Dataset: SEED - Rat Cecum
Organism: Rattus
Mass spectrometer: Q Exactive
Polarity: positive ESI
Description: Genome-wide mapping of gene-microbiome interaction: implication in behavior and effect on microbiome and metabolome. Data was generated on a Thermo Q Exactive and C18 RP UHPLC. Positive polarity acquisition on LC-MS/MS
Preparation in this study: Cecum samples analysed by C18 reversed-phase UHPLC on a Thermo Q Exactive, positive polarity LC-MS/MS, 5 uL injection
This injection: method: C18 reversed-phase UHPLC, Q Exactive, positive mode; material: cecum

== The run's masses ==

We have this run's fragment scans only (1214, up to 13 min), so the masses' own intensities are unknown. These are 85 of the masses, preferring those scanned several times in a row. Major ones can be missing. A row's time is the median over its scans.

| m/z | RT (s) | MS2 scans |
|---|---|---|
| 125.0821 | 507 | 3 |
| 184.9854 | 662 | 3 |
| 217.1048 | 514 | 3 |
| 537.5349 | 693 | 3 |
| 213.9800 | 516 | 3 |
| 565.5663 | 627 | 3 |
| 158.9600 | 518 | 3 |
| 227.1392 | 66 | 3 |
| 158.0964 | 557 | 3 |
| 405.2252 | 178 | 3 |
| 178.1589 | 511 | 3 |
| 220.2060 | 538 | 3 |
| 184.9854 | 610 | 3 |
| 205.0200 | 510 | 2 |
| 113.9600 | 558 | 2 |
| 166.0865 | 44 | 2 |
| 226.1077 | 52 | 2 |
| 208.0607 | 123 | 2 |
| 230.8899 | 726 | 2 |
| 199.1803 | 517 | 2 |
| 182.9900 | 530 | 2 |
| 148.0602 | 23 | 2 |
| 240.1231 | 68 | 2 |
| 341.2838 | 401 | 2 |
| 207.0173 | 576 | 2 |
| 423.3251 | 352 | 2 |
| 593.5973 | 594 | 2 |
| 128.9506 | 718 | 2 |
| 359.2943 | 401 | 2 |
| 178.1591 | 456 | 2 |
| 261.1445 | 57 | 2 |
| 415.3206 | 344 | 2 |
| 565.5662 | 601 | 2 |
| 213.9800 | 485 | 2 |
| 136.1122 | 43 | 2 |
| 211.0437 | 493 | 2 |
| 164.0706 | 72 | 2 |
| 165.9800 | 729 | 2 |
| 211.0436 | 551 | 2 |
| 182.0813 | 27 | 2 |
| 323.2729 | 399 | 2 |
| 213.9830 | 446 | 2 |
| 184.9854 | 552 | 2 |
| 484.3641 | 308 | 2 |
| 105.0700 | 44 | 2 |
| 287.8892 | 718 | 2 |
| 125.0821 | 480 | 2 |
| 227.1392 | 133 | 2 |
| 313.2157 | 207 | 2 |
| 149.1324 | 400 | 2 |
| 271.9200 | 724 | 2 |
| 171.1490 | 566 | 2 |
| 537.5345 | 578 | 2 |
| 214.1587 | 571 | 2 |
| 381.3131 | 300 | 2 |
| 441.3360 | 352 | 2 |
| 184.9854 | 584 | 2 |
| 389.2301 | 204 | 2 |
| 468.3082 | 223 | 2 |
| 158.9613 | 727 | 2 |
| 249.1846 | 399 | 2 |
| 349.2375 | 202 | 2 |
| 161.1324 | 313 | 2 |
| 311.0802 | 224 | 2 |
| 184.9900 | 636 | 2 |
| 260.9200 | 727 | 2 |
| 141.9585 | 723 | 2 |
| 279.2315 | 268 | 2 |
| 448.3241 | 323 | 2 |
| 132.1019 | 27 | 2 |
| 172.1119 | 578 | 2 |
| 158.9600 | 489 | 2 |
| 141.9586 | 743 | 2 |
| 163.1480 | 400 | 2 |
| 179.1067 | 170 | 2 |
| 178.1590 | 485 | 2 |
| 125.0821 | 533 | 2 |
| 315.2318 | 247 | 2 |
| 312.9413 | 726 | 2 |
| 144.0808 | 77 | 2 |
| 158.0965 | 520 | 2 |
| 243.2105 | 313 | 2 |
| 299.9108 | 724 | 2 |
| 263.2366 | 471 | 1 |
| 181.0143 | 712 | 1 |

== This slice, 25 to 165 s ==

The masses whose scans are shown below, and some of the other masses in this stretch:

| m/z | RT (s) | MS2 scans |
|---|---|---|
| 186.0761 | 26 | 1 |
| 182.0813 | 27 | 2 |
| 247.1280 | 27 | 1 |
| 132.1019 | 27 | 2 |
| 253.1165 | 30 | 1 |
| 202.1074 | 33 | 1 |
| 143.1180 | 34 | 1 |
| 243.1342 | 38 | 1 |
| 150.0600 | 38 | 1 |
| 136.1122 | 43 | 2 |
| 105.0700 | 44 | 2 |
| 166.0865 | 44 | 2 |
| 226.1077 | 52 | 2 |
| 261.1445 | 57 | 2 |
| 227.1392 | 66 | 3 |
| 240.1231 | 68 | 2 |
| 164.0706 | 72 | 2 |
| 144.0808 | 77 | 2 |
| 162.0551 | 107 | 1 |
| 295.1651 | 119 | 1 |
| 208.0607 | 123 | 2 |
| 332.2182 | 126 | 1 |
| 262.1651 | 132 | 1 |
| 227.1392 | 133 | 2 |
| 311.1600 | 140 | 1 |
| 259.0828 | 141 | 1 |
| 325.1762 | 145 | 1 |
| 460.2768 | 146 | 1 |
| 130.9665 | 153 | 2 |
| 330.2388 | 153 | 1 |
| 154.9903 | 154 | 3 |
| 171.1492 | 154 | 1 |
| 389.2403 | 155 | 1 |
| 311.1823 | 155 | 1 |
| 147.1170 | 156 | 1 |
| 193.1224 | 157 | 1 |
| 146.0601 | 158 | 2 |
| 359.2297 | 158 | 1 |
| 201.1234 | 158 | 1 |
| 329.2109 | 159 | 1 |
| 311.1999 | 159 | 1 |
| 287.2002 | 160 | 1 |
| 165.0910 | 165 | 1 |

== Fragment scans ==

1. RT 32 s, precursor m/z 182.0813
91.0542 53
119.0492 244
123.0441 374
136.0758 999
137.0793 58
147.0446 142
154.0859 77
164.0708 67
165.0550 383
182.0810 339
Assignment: Fragments: 165.0550 C9H9O3+, 136.0758 C8H10NO+, 123.0441 C7H7O2+. [M+H]+, C9H11NO3, NC(Cc1ccc(O)cc1)C(=O)O, Tyrosine [level 2]

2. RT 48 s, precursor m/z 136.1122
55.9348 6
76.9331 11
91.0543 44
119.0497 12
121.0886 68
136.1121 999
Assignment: The ion is C9H14N+. Estimated probability 1.00.

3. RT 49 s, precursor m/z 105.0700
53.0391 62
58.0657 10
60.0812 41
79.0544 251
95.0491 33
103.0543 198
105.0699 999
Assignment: The ion is C8H9+. Estimated probability 1.00.

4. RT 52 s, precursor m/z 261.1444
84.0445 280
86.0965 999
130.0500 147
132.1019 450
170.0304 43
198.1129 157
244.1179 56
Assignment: Assigned product ions: 244.1179 C11H18NO5+, 198.1129 C10H16NO3+, 132.1019 C6H14NO2+, 130.0500 C5H8NO3+, 86.0965 C5H12N+, 84.0445 C4H6NO+. [M+H]+, C11H20N2O5, CC(C)CC(N=C(O)CCC(N)C(=O)O)C(=O)O, gamma-Glutamylleucine [level 2] Regioisomers cannot be ruled out by MS2.

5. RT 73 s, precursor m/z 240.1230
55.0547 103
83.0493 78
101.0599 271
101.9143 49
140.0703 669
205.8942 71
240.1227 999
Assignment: Assigned product ions: 140.0703 C7H10NO2+, 101.0599 C5H9O2+, 55.0547 C4H7+. The ion is C12H18NO4+. Estimated probability 0.99.
Chance of each structure for C12H17NO4 [M+H]+: CCc1c(O)c(=O)ccn1CCCCC(=O)O (in silico) (0.17); something else (0.83)

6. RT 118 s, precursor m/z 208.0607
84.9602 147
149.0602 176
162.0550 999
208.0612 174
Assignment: Assigned ions: 162.0550 C9H8NO2+, 149.0602 C9H9O2+. C10H10NO4+; most likely C10H9NO4 as [M+H]+. No structure assigned. Estimated probability 0.91.

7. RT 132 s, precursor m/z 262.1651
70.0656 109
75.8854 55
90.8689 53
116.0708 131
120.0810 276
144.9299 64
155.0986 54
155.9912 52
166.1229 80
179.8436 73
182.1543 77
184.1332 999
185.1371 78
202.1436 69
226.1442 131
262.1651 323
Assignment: Fragments: 226.1442 C12H20NO3+, 184.1332 C10H18NO2+, 120.0810 C8H10N+, 116.0708 C5H10NO2+. C12H24NO5+; most likely C12H23NO5 as [M+H]+. No structure assigned. Estimated probability 0.96.

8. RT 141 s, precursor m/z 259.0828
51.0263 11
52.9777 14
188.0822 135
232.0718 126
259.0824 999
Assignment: Fragments: 232.0718 C11H10N3O3+, 188.0822 C10H10N3O+. Ion formula probably C12H11N4O3+. Estimated probability 0.59.

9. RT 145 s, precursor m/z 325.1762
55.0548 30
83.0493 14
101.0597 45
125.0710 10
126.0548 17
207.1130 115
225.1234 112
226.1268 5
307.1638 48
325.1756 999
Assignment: Ion formula probably C16H25N2O5+. This scan alone may not settle the call. Estimated probability 0.78.

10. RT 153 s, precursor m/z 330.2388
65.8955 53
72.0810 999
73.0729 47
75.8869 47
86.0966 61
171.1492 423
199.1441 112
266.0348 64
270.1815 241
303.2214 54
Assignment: Peaks explained: 171.1492 C9H19N2O+, 72.0810 C4H10N+. C16H32N3O4+; most likely C16H31N3O4 as [M+H]+. No structure assigned. Estimated probability 0.95.
Chance of each structure for C16H31N3O4 [M+H]+: Val-Val-Leu, CC(C)CC(NC(=O)C(NC(=O)C(N)C(C)C)C(C)C)C(=O)O (0.29); Val-Val-Ile, CCC(C)C(NC(=O)C(NC(=O)C(N)C(C)C)C(C)C)C(=O)O (0.18); something else (0.53)

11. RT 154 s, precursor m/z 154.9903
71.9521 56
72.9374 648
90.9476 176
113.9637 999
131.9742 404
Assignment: Reads as inorganic or metal-containing ion. Estimated probability 0.80.

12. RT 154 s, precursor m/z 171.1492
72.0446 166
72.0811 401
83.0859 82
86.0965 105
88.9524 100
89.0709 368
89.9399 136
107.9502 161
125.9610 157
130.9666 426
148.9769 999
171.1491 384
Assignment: Fragments: 89.0709 C3H9N2O+, 72.0811 C4H10N+. Ion formula probably C9H19N2O+. Some main peaks are unassigned, so the spectrum may be mixed.

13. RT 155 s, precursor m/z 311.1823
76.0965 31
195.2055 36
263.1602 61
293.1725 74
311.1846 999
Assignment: Ion formula probably C15H28NaO5+.

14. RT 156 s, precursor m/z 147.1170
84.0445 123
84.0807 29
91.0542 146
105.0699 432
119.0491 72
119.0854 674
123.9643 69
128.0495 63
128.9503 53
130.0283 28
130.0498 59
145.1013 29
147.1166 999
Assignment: Ion formula probably C11H15+. This scan alone may not settle the call. Estimated probability 0.76.

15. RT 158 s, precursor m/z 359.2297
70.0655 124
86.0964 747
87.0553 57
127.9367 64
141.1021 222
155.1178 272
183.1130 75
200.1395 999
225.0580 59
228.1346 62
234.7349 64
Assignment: Fragment formulas: 200.1395 C9H18N3O2+, 155.1178 C8H15N2O+, 86.0964 C5H12N+. [M+H]+ of C16H30N4O5; a weak lead is Asn-Ile-Leu, CCC(C)C(NC(=O)C(N)CC(N)=O)C(=O)NC(CC(C)C)C(=O)O or something close to it. Estimated probability 0.52.

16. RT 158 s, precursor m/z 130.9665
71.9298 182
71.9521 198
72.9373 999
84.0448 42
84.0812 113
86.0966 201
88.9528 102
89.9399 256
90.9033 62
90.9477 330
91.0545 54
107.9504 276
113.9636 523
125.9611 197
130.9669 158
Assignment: Reads as inorganic or metal-containing ion. Estimated probability 0.80.

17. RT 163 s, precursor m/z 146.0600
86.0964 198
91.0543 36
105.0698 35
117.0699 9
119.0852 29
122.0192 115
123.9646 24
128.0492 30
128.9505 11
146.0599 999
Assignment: Peaks explained: 128.0492 C9H6N+, 91.0543 C7H7+. Ion formula probably C9H8NO+.

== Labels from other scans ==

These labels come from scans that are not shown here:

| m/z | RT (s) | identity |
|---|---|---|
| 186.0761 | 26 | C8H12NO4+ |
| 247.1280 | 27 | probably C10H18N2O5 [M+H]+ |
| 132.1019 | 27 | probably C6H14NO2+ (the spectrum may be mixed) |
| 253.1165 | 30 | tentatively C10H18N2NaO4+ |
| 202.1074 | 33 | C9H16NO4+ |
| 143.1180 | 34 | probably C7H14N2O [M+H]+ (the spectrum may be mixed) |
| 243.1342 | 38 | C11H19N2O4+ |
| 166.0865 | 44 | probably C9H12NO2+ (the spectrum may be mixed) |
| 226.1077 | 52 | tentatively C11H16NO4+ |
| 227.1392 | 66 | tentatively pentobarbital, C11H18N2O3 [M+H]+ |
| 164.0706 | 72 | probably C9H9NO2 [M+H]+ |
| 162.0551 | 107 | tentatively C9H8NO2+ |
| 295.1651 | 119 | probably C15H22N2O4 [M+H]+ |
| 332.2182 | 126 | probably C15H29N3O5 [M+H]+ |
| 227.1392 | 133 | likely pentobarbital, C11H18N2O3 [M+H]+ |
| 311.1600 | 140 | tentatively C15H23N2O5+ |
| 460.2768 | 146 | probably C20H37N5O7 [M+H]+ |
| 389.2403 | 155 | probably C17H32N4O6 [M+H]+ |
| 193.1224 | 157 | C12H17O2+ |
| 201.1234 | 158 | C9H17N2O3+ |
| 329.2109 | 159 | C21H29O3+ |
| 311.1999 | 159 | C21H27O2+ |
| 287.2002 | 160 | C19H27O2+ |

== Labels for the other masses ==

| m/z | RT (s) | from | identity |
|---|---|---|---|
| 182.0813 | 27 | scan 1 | putatively Tyrosine, C9H11NO3 [M+H]+ |
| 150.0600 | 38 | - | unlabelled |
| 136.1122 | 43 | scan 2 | C9H14N+ |
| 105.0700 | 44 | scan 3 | C8H9+ |
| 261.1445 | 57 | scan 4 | putatively gamma-Glutamylleucine or an isomer, C11H20N2O5 [M+H]+ |
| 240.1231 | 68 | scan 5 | C12H18NO4+ |
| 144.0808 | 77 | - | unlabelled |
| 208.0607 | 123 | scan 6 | probably C10H9NO4 [M+H]+ |
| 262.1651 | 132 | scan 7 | probably C12H23NO5 [M+H]+ |
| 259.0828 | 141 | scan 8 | tentatively C12H11N4O3+ |
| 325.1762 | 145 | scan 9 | tentatively C16H25N2O5+ |
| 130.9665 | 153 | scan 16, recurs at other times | probably an inorganic or metal-containing ion (perhaps background, or a peak's tail) |
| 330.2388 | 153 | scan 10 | probably C16H31N3O4 [M+H]+ |
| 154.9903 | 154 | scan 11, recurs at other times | probably an inorganic or metal-containing ion (perhaps background, or a peak's tail) |
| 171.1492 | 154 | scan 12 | tentatively C9H19N2O+ (the spectrum may be mixed) |
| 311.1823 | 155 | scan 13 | tentatively C15H28NaO5+ |
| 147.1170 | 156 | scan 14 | tentatively C11H15+ |
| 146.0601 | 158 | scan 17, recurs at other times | tentatively C9H8NO+ (perhaps background, or a peak's tail) |
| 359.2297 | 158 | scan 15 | tentatively Asn-Ile-Leu or an isomer, C16H30N4O5 [M+H]+ |
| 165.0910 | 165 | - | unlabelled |